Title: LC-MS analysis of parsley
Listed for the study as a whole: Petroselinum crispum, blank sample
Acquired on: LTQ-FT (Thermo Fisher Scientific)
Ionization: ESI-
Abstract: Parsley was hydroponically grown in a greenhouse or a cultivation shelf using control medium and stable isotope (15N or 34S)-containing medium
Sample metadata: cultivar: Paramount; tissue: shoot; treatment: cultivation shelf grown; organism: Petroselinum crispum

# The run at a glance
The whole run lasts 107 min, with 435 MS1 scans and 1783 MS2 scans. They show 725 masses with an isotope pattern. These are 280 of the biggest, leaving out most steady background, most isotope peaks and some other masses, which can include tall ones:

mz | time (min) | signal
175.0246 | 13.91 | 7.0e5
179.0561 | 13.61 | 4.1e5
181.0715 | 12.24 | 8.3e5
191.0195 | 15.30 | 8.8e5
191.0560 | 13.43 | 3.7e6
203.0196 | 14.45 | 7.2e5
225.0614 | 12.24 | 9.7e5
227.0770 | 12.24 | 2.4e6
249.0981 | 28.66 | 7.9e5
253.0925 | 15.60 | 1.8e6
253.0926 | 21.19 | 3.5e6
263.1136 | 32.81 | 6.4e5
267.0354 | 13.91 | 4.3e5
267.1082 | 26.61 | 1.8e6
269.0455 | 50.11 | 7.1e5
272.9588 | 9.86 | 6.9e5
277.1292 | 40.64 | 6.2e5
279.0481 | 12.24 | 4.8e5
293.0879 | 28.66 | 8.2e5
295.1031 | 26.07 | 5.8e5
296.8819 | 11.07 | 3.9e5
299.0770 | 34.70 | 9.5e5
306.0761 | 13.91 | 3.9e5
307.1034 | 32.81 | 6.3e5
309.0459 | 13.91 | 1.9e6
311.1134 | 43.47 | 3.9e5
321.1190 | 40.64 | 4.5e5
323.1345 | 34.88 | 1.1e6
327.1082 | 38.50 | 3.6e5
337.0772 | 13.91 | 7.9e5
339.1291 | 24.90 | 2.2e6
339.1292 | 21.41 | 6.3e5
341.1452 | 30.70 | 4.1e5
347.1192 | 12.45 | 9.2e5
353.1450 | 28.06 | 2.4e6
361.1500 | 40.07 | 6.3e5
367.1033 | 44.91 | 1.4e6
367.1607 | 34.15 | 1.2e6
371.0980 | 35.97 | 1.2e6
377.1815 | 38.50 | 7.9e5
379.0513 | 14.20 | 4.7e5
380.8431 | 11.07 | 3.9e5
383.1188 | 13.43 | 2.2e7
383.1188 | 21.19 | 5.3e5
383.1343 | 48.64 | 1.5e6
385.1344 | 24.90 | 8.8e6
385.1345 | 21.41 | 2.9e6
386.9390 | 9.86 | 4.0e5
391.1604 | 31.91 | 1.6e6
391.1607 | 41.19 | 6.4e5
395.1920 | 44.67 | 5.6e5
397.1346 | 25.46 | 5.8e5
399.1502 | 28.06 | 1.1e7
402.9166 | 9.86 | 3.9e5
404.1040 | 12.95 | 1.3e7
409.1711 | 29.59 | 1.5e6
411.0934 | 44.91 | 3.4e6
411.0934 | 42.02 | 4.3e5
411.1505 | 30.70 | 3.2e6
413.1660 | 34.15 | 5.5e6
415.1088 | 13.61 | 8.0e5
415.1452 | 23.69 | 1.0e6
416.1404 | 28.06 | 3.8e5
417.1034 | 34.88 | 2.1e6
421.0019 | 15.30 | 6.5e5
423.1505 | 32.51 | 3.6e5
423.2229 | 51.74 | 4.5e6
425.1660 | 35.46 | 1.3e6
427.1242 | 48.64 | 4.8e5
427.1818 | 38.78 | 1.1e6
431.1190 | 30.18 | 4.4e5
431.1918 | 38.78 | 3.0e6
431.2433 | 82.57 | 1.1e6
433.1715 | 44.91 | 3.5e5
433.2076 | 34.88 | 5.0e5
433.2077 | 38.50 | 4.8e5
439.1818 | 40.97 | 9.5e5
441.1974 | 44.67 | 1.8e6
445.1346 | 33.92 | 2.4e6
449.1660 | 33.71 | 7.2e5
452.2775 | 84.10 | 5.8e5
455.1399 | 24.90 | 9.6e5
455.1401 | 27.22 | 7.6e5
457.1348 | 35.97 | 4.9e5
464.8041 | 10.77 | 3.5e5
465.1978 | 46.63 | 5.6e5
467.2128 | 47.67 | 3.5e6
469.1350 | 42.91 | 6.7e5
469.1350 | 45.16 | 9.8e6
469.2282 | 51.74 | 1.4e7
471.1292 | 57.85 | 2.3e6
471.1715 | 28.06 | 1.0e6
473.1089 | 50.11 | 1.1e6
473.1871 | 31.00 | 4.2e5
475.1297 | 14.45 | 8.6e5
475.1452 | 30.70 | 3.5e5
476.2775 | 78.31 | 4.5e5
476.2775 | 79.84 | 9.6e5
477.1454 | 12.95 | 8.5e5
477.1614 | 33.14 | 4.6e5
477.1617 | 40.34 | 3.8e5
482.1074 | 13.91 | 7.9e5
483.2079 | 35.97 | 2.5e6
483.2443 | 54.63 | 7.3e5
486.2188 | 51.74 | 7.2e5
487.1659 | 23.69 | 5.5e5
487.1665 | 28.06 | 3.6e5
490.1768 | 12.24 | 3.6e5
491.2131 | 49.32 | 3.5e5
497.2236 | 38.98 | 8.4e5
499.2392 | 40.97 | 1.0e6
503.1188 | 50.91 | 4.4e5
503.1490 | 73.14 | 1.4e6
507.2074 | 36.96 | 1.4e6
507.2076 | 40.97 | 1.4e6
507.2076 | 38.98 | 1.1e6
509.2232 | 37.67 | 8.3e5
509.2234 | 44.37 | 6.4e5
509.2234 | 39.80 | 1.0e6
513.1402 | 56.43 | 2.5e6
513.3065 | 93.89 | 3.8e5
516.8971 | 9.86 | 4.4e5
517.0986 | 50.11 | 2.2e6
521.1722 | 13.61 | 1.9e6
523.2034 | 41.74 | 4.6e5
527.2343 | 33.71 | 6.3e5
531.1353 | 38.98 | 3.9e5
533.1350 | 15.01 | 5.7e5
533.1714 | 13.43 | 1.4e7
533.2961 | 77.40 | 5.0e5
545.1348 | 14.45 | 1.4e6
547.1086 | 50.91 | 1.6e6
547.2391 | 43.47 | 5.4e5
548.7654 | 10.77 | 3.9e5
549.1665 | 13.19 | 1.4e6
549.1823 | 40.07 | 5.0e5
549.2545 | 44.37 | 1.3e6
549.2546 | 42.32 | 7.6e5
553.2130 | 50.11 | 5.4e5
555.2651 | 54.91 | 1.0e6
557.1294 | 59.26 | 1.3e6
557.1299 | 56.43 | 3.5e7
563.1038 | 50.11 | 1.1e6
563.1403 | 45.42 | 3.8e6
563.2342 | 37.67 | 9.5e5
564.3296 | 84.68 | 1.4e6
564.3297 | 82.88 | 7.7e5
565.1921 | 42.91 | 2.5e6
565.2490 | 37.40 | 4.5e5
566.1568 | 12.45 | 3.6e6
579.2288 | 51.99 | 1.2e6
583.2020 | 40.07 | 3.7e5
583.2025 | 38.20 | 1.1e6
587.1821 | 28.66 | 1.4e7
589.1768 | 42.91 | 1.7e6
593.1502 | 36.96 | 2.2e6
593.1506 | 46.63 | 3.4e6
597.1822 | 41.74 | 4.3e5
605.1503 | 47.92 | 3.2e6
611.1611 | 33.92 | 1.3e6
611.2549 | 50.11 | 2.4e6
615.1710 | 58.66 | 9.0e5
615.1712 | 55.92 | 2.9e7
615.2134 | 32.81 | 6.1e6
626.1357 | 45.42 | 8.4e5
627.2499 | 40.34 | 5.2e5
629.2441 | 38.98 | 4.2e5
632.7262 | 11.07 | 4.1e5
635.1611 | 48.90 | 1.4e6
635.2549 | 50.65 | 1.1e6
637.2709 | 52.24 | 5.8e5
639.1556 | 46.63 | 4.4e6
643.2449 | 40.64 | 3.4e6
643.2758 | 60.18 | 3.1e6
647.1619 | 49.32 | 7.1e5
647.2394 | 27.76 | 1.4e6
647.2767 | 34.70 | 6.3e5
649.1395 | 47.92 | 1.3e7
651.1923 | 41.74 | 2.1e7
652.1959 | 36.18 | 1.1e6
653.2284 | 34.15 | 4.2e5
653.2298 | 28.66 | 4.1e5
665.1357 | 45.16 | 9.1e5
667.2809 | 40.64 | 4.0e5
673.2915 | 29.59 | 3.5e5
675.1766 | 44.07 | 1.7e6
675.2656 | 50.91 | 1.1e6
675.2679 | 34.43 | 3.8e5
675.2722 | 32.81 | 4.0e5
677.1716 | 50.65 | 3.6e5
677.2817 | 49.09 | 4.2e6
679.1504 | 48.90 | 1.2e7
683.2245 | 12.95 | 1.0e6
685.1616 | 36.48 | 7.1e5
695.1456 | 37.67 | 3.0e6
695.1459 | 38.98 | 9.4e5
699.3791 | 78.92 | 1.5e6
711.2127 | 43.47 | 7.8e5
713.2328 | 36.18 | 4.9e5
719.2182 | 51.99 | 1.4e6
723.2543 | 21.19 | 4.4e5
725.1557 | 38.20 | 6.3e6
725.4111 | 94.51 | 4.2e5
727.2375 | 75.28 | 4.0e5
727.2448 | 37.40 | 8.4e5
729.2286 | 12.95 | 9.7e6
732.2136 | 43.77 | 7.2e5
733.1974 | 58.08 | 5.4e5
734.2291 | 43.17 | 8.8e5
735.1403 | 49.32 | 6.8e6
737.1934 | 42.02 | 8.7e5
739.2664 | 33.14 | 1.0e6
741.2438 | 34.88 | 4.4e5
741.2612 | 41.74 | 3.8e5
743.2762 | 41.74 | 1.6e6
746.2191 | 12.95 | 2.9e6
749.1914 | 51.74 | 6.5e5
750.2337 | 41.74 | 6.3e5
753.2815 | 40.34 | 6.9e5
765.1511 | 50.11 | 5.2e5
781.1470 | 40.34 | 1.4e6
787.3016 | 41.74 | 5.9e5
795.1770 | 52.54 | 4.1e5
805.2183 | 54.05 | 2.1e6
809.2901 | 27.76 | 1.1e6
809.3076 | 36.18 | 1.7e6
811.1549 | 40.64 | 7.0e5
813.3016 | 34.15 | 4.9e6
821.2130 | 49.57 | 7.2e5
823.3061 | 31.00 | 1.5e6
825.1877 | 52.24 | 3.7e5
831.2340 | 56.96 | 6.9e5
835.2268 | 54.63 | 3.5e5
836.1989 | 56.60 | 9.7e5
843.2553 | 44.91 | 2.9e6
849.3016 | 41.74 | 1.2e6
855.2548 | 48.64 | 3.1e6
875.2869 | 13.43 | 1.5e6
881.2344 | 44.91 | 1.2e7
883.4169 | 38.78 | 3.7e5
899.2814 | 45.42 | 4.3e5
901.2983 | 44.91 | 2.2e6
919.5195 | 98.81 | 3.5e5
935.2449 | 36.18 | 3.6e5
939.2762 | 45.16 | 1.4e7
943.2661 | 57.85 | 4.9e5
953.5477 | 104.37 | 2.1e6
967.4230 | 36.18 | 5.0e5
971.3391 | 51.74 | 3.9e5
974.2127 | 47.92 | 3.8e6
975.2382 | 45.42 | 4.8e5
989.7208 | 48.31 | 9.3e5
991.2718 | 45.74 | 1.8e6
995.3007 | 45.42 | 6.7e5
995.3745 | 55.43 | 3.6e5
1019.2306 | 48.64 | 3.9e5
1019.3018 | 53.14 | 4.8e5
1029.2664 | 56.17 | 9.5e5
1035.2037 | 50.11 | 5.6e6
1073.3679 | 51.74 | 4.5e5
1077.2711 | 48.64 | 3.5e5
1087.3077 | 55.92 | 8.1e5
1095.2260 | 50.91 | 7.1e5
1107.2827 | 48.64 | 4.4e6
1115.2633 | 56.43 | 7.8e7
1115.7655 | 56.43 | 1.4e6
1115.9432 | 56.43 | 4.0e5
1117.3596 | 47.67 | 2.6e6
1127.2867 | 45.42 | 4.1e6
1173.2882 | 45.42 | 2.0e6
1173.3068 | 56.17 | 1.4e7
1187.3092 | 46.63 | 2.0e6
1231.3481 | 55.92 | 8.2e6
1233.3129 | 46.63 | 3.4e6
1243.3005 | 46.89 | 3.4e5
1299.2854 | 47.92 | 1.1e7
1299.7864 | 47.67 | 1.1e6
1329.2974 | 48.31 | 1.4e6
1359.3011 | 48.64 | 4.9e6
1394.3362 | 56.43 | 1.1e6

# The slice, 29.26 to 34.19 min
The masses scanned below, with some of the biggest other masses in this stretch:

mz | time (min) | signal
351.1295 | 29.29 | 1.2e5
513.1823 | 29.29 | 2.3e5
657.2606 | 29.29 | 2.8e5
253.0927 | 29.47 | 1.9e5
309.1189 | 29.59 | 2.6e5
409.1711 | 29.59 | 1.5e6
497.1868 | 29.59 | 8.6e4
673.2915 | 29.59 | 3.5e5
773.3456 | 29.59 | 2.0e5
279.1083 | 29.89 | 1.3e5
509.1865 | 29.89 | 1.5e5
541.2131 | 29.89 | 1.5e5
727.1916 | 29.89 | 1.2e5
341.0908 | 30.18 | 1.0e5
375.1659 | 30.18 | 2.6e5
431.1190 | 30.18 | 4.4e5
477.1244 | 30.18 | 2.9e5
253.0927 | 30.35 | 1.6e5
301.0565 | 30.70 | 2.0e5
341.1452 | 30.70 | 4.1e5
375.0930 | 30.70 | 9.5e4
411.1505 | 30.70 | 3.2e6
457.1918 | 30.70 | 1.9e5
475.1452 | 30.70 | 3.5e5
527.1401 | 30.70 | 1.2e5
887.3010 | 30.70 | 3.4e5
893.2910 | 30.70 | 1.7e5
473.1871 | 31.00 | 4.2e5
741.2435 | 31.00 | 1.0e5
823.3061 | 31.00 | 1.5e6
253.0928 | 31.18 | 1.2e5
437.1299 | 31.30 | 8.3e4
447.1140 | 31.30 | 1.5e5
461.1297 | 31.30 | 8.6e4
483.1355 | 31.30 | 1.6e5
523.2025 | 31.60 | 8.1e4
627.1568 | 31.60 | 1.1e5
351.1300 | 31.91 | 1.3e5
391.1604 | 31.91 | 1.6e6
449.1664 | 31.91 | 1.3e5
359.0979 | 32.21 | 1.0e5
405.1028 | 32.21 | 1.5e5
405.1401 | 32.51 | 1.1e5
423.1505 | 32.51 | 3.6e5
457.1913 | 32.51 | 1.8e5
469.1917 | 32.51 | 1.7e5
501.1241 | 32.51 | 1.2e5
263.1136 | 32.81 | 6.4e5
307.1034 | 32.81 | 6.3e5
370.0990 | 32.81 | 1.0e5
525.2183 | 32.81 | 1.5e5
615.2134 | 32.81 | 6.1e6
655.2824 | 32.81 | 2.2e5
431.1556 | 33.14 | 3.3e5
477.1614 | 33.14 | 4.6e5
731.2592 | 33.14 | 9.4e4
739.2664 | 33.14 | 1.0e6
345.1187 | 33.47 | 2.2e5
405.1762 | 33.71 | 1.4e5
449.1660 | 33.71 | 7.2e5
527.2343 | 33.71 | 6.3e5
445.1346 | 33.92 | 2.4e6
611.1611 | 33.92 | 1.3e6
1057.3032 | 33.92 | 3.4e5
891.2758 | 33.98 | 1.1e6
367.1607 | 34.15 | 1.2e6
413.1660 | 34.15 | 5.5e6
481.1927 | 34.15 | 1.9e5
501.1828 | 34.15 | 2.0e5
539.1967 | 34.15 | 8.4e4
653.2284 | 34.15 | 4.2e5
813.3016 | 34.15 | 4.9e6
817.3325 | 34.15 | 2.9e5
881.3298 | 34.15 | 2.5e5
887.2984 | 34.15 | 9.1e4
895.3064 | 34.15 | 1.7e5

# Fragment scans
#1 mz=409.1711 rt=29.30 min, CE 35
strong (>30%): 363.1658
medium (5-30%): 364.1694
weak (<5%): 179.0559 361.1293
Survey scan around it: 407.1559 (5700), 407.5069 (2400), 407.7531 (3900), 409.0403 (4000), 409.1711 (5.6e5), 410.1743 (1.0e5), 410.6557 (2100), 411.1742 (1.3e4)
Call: Ion formula C17H29O11-; adduct and structure open.
Peaks:
  363.1658 C16H27O9-

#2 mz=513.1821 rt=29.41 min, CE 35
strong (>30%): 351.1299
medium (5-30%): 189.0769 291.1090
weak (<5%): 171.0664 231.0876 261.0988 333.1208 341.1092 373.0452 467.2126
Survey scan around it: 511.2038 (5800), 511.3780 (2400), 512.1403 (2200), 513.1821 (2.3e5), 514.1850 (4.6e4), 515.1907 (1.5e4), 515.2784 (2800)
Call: Ion formula C20H33O15-; adduct and structure open.
Peaks:
  351.1299 C14H23O10-
  291.1090 C12H19O8-
  189.0769 C8H13O5-

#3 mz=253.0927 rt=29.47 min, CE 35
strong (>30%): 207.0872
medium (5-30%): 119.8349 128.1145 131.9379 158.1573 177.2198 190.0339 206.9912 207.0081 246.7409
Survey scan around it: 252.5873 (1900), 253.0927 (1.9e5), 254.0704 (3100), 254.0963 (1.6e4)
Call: Ion formula C9H17O8-; adduct and structure open.
Peaks:
  207.0872 C8H15O6-

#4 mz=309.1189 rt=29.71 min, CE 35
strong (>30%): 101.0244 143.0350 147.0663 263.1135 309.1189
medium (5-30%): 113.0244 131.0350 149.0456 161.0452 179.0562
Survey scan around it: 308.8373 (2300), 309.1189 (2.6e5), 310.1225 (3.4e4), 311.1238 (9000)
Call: Ion formula C12H21O9-; adduct and structure open.
Peaks:
  309.1189 C12H21O9- precursor
  263.1135 C11H19O7-
  179.0562 C6H11O6-
  161.0452 C6H9O5-
  149.0456 C5H9O5-
  147.0663 C6H11O4-
  143.0350 C6H7O4-
  131.0350 C5H7O4-
  113.0244 C5H5O3-
  101.0244 C4H5O3-

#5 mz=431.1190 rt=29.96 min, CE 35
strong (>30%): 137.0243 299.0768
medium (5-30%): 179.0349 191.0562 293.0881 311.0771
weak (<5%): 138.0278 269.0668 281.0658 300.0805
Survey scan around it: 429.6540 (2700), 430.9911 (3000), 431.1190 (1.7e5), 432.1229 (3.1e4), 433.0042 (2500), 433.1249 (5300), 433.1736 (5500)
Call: Ion formula C18H23O12-; adduct and structure open.
Peaks:
  311.0771 C14H15O8-
  299.0768 C13H15O8-
  293.0881 C11H17O9-
  191.0562 C7H11O6-
  179.0349 C9H7O4-
  137.0243 C7H5O3-

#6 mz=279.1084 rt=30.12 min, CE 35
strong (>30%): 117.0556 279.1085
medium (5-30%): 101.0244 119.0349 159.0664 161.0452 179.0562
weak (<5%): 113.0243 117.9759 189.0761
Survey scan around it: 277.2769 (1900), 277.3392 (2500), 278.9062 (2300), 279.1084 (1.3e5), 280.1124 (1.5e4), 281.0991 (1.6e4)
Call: C11H19O8-; most likely C11H20O8 as [M-H]-. No structure assigned.
Peaks:
  279.1085 C11H19O8- precursor
  179.0562 C6H11O6-
  161.0452 C6H9O5-
  159.0664 C7H11O4-
  119.0349 C4H7O4-
  117.0556 C5H9O3-
  113.0243 C5H5O3-
  101.0244 C4H5O3-

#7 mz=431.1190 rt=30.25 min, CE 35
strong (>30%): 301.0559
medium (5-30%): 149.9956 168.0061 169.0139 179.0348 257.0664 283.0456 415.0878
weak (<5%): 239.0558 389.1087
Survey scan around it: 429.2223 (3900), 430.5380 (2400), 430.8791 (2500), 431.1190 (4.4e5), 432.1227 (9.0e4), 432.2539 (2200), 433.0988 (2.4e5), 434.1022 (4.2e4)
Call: C18H23O12-; most likely C18H24O12 as [M-H]-. No structure assigned.
Peaks:
  415.0878 C17H19O12-
  389.1087 C16H21O11-
  301.0559 C12H13O9-
  283.0456 C12H11O8-
  257.0664 C11H13O7-
  179.0348 C9H7O4-
  169.0139 C7H5O5-
  168.0061 C7H4O5-•

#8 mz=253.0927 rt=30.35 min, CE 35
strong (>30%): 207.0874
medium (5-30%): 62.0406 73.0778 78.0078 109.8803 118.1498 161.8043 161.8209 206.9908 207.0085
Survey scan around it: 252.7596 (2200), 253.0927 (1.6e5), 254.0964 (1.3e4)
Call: Best ion formula, uncertain: C9H17O8-.
Peaks:
  207.0874 C8H15O6-

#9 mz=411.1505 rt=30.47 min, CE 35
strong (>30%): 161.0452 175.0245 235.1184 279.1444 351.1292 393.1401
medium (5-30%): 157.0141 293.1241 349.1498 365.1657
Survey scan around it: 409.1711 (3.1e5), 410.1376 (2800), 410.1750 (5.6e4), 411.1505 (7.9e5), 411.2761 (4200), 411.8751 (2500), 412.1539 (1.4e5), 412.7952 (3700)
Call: Ion formula C16H27O12-; adduct and structure open.
Peaks:
  393.1401 C16H25O11-
  351.1292 C14H23O10-
  349.1498 C15H25O9-
  293.1241 C12H21O8-
  279.1444 C12H23O7-
  235.1184 C10H19O6-
  175.0245 C6H7O6-
  161.0452 C6H9O5-
  157.0141 C6H5O5-

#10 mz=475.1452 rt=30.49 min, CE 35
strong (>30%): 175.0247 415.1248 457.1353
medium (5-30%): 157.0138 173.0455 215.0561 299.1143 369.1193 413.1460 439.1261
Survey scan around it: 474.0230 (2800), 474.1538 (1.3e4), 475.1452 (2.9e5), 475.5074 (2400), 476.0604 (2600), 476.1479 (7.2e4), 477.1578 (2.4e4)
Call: Ion formula C20H27O13-; adduct and structure open. Likely class: Organooxygen compounds.
Peaks:
  457.1353 C20H25O12-
  439.1261 C20H23O11-
  415.1248 C18H23O11-
  413.1460 C19H25O10-
  369.1193 C17H21O9-
  299.1143 C14H19O7-
  215.0561 C9H11O6-
  175.0247 C6H7O6-
  173.0455 C7H9O5-
  157.0138 C6H5O5-

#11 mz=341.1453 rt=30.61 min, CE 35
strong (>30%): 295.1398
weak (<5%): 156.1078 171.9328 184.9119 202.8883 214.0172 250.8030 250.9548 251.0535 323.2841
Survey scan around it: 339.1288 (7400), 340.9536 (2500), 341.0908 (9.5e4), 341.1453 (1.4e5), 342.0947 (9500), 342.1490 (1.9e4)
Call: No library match. Ranked ion formulas (unconfirmed): C13H25O10-, score 0.51. Losses from the precursor: CH2O2 to 295.1398.

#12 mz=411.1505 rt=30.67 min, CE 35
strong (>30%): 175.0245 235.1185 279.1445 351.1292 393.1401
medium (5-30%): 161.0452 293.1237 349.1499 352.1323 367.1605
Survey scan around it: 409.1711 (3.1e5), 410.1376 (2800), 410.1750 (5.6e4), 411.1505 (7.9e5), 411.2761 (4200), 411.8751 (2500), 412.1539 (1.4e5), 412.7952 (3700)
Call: Ion formula C16H27O12-; adduct and structure open.
Peaks:
  393.1401 C16H25O11-
  367.1605 C15H27O10-
  351.1292 C14H23O10-
  349.1499 C15H25O9-
  293.1237 C12H21O8-
  279.1445 C12H23O7-
  235.1185 C10H19O6-
  175.0245 C6H7O6-
  161.0452 C6H9O5-

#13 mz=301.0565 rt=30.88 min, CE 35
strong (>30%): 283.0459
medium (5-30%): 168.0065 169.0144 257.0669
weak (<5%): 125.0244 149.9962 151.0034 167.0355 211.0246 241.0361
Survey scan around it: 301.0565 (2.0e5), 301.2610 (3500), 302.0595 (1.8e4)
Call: C12H13O9-; most likely C12H14O9 as [M-H]-. No structure assigned. Likely class: Organooxygen compounds.
Peaks:
  283.0459 C12H11O8-
  257.0669 C11H13O7-
  169.0144 C7H5O5-
  168.0065 C7H4O5-•
Possible structures for C12H14O9 [M-H]- (probability):
  0.09 O=C(O)c1cc(OC2OCC(O)C(O)C2O)cc(O)c1O (in silico)
  0.03 O=C(O)c1c(O)ccc(OC2OCC(O)C(O)C2O)c1O (in silico)
  0.88 other

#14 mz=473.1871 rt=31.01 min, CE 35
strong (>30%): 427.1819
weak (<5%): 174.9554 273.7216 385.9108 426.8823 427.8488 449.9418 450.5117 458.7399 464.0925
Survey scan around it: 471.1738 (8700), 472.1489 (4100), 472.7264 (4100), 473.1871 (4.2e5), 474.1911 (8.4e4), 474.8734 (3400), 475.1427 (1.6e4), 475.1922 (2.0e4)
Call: Best ion formula, uncertain: C18H33O14-.
Peaks:
  427.1819 C17H31O12-

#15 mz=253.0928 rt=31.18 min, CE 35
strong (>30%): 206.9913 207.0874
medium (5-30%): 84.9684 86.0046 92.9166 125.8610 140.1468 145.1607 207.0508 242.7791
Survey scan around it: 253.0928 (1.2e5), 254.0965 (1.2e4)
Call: Ion formula C9H17O8-; adduct and structure open.
Peaks:
  207.0874 C8H15O6-
  207.0508 C7H11O7-

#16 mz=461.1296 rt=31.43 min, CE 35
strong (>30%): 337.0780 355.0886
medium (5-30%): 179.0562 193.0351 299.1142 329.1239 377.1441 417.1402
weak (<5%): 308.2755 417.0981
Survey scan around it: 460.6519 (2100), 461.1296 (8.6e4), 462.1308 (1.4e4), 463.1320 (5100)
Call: Best ion formula, uncertain: C19H25O13-.
Peaks:
  417.1402 C18H25O11-
  377.1441 C16H25O10-
  355.0886 C12H19O12-
  337.0780 C12H17O11-
  329.1239 C15H21O8-
  299.1142 C14H19O7-
  193.0351 C6H9O7-
  179.0562 C6H11O6-

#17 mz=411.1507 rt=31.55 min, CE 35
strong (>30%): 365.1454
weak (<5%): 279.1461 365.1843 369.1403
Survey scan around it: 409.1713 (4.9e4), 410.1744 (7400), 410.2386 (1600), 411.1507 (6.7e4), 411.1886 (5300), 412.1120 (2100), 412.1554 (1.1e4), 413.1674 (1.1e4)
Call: Ion formula C16H27O12-; adduct and structure open.
Peaks:
  365.1454 C15H25O10-

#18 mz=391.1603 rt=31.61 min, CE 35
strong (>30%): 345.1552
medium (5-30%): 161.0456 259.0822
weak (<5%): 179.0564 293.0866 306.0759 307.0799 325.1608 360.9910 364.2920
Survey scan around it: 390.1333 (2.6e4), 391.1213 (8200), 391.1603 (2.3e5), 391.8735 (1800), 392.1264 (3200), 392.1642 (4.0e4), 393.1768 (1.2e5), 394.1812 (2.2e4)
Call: Ion formula C17H27O10-; adduct and structure open.
Peaks:
  345.1552 C16H25O8-
  259.0822 C11H15O7-
  161.0456 C6H9O5-

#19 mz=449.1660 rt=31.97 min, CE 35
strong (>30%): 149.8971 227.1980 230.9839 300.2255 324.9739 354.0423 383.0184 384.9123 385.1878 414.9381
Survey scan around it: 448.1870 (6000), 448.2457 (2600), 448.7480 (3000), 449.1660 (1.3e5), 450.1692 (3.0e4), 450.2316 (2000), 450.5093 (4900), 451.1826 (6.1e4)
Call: Best ion formula, uncertain: C19H29O12-. Some main peaks are unassigned, so the spectrum may be mixed.

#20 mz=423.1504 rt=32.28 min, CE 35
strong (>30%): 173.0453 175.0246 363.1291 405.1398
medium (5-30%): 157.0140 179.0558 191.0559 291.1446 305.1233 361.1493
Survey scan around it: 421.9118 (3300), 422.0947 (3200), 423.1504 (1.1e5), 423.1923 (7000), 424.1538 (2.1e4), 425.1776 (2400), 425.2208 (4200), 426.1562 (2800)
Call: Ion formula C17H27O12-; adduct and structure open.
Peaks:
  405.1398 C17H25O11-
  363.1291 C15H23O10-
  361.1493 C16H25O9-
  305.1233 C13H21O8-
  291.1446 C13H23O7-
  191.0559 C7H11O6-
  179.0558 C6H11O6-
  175.0246 C6H7O6-
  173.0453 C7H9O5-
  157.0140 C6H5O5-

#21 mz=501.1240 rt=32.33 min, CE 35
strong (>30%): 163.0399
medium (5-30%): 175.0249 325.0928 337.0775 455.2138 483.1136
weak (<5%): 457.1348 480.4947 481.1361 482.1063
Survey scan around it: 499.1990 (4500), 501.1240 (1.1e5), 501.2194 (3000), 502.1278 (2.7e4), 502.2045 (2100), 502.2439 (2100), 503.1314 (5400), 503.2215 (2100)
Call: Ion formula C21H25O14-; adduct and structure open.
Peaks:
  483.1136 C21H23O13-
  337.0775 C12H17O11-
  325.0928 C15H17O8-
  175.0249 C6H7O6-
  163.0399 C9H7O3-

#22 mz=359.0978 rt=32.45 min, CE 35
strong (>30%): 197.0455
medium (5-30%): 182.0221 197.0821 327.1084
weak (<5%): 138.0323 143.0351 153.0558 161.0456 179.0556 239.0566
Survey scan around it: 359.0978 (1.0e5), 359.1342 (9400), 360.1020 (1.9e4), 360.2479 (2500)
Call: C15H19O10-; most likely C15H20O10 as [M-H]-. No structure assigned.
Peaks:
  197.0821 C10H13O4-
  197.0455 C9H9O5-
Possible structures for C15H20O10 [M-H]- (probability):
  0.19 Glucosyringic acid, COc1cc(C(=O)O)cc(OC)c1OC1OC(CO)C(O)C(O)C1O
  0.81 other

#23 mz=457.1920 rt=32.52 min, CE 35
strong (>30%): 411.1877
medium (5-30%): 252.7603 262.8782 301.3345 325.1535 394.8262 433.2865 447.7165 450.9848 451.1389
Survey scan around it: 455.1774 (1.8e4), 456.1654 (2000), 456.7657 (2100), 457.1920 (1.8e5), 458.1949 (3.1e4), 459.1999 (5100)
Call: Best ion formula, uncertain: C18H33O13-.
Peaks:
  411.1877 C17H31O11-

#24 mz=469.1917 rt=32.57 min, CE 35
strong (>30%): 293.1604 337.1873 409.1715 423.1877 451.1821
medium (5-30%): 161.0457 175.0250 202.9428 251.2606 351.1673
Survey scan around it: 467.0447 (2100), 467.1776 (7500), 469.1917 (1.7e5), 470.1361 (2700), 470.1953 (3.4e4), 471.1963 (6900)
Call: Ion formula C19H33O13-; adduct and structure open.
Peaks:
  451.1821 C19H31O12-
  423.1877 C18H31O11-
  409.1715 C17H29O11-
  351.1673 C15H27O9-
  337.1873 C15H29O8-
  293.1604 C13H25O7-
  175.0250 C6H7O6-
  161.0457 C6H9O5-

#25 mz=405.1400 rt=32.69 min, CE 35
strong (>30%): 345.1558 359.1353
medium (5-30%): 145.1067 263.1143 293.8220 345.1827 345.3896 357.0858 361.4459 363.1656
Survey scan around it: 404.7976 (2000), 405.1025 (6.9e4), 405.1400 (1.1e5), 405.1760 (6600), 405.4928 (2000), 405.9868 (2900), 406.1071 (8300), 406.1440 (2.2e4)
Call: This mass peaks at the same time as that of scan 20, whose fragments include this mass, so it may be a piece broken off in the ion source. Going by this scan only: Ion formula C17H25O11-; adduct and structure open.
Peaks:
  359.1353 C16H23O9-
  263.1143 C11H19O7-

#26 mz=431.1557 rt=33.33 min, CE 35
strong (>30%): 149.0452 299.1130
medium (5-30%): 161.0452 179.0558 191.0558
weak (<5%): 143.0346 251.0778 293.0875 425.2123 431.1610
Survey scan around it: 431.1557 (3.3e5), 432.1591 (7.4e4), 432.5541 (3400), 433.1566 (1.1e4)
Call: Ion formula C19H27O11-; adduct and structure open.
Peaks:
  431.1610 C19H27O11- precursor
  299.1130 C14H19O7-
  191.0558 C7H11O6-
  179.0558 C6H11O6-
  161.0452 C6H9O5-
  149.0452 C5H9O5-

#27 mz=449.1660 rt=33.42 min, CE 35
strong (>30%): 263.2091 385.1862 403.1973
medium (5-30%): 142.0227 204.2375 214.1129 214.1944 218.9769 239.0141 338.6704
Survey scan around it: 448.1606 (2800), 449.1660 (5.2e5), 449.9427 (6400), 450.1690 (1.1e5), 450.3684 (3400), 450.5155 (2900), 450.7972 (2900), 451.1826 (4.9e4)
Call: Best ion formula, uncertain: C19H29O12-. Some main peaks are unassigned, so the spectrum may be mixed.

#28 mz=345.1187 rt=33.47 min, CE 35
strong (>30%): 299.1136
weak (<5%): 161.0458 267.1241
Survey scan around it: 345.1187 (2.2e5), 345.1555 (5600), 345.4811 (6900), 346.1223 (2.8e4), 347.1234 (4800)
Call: Ion formula C15H21O9-; adduct and structure open.
Peaks:
  299.1136 C14H19O7-

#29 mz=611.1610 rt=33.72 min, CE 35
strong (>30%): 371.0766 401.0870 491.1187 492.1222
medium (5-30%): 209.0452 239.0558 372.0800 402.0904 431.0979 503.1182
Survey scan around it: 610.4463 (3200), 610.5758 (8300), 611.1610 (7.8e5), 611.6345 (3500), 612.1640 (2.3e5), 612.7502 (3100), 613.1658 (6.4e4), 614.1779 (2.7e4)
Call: C27H31O16-; most likely C27H32O16 as [M-H]-. No structure assigned.
Peaks:
  503.1182 C24H23O12-
  491.1187 C23H23O12-
  431.0979 C21H19O10-
  401.0870 C20H17O9-
  371.0766 C19H15O8-
  239.0558 C11H11O6-
  209.0452 C10H9O5-

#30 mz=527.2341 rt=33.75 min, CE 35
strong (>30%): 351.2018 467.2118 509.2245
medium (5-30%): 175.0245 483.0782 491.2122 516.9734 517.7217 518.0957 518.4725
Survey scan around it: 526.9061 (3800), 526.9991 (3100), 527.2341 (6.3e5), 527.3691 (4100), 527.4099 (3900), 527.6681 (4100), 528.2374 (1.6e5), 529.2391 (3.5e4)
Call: Ion formula C22H39O14-; adduct and structure open.
Peaks:
  509.2245 C22H37O13-
  491.2122 C22H35O12-
  467.2118 C20H35O12-
  351.2018 C16H31O8-
  175.0245 C6H7O6-

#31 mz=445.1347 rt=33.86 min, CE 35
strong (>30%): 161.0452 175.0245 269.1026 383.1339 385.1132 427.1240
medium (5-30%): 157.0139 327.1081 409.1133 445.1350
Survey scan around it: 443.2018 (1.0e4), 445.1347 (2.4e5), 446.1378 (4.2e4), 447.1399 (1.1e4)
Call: Ion formula C19H25O12-; adduct and structure open.
Peaks:
  445.1350 C19H25O12- precursor
  427.1240 C19H23O11-
  409.1133 C19H21O10-
  385.1132 C17H21O10-
  383.1339 C18H23O9-
  327.1081 C15H19O8-
  269.1026 C13H17O6-
  175.0245 C6H7O6-
  161.0452 C6H9O5-
  157.0139 C6H5O5-

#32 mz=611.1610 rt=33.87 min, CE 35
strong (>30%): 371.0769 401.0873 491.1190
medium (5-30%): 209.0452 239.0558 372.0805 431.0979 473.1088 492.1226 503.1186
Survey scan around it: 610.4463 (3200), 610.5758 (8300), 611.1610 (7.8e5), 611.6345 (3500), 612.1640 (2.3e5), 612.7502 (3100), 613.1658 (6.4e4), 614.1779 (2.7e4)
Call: C27H31O16-; most likely C27H32O16 as [M-H]-. No structure assigned.
Peaks:
  503.1186 C24H23O12-
  491.1190 C23H23O12-
  473.1088 C23H21O11-
  431.0979 C21H19O10-
  401.0873 C20H17O9-
  371.0769 C19H15O8-
  239.0558 C11H11O6-
  209.0452 C10H9O5-

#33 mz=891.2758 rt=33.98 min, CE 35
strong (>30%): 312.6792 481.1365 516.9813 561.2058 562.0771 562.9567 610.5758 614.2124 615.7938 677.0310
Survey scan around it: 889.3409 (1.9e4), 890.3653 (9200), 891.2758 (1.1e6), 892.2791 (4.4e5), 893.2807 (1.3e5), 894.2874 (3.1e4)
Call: Best ion formula, uncertain: C38H51O24-. A better scan would help confirm this. Some main peaks are unassigned, so the spectrum may be mixed.

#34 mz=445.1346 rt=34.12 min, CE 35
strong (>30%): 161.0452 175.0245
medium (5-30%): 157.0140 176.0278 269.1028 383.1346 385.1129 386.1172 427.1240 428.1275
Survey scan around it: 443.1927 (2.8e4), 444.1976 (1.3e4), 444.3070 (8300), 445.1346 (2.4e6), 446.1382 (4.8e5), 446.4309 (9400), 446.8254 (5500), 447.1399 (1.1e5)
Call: Ion formula C19H25O12-; adduct and structure open. Likely class: Organooxygen compounds.
Peaks:
  427.1240 C19H23O11-
  385.1129 C17H21O10-
  383.1346 C18H23O9-
  269.1028 C13H17O6-
  175.0245 C6H7O6-
  161.0452 C6H9O5-
  157.0140 C6H5O5-

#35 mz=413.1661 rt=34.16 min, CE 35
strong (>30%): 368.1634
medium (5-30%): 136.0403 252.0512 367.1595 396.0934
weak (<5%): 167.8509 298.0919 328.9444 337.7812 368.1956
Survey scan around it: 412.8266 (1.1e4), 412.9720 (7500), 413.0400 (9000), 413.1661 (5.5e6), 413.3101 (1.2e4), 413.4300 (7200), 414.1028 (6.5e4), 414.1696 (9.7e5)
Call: Ion formula C16H29O12-; adduct and structure open. Another ion of the same compound would help confirm this. Some main peaks are unassigned, so the spectrum may be mixed.

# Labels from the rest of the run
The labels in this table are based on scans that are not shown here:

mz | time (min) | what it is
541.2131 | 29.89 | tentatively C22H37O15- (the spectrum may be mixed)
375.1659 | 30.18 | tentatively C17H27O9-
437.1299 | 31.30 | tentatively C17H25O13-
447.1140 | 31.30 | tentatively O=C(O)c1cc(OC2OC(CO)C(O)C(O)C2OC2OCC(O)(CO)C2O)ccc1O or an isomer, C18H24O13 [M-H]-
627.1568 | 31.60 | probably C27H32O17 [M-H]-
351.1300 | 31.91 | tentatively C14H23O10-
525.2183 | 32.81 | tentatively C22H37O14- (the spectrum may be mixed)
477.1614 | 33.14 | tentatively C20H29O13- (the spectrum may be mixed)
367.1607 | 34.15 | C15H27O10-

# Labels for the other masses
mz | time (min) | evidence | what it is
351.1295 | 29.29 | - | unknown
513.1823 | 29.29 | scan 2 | C20H33O15-
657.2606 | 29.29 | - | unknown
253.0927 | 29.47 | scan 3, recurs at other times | C9H17O8- (perhaps background, or a peak's tail)
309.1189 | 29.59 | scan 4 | C12H21O9-
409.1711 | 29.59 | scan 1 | C17H29O11-
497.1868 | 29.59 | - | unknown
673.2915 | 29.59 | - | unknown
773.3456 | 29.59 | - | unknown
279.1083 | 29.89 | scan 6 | probably C11H20O8 [M-H]-
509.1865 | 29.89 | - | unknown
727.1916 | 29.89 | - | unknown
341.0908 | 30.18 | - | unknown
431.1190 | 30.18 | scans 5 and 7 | probably C18H24O12 [M-H]-
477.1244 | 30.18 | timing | probably [M+HCOO]- of the molecule that gives 431.1190 (C18H24O12)
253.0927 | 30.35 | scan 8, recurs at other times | tentatively C9H17O8- (perhaps background, or a peak's tail)
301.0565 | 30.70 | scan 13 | probably C12H14O9 [M-H]-
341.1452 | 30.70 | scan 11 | unknown
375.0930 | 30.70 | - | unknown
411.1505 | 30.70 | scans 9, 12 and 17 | C16H27O12-
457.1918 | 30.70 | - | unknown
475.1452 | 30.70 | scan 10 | C20H27O13-
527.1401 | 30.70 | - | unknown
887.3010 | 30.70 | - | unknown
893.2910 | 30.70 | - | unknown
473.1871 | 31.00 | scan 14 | tentatively C18H33O14-
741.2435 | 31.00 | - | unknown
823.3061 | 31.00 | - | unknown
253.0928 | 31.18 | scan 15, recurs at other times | C9H17O8- (perhaps background, or a peak's tail)
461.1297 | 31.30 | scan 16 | tentatively C19H25O13-
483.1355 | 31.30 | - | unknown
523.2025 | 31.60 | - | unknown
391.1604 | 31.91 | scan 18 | C17H27O10-
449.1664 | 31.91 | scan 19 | tentatively C19H29O12- (the spectrum may be mixed)
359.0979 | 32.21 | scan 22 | probably C15H20O10 [M-H]-
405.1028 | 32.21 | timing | probably [M+HCOO]- of the molecule that gives 359.0979 (C15H20O10)
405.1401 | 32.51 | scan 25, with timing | C17H25O11-, probably an in-source fragment of the molecule that gives 423.1505 (C17H27O12-)
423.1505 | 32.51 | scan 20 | C17H27O12-
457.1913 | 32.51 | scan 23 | tentatively C18H33O13-
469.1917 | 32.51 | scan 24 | C19H33O13-
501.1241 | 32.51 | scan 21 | C21H25O14-
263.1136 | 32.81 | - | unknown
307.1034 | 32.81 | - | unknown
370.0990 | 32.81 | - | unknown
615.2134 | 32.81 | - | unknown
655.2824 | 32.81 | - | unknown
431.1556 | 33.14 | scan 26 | C19H27O11-
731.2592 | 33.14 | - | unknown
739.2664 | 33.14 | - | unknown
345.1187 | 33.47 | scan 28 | C15H21O9-
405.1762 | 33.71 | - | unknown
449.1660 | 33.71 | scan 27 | tentatively C19H29O12- (the spectrum may be mixed)
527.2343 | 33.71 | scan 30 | C22H39O14-
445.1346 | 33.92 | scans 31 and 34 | C19H25O12-
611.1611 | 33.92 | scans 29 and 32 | probably C27H32O16 [M-H]-
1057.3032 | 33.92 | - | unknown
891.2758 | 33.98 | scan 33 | tentatively C38H51O24- (the spectrum may be mixed)
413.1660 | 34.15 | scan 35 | probably C16H29O12- (the spectrum may be mixed)
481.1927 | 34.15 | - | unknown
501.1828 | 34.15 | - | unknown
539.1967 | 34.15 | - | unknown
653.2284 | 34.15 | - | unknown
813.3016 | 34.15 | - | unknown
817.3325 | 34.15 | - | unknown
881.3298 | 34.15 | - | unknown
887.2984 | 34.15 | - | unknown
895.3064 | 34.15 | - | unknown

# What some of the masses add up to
- At 30.18 min, 2 masses probably come from one molecule, C18H24O12: 431.1190 [M-H]- and 477.1244 [M+HCOO]-.
- At 32.21 min, 2 masses probably come from one molecule, C15H20O10: 359.0979 [M-H]- and 405.1028 [M+HCOO]-.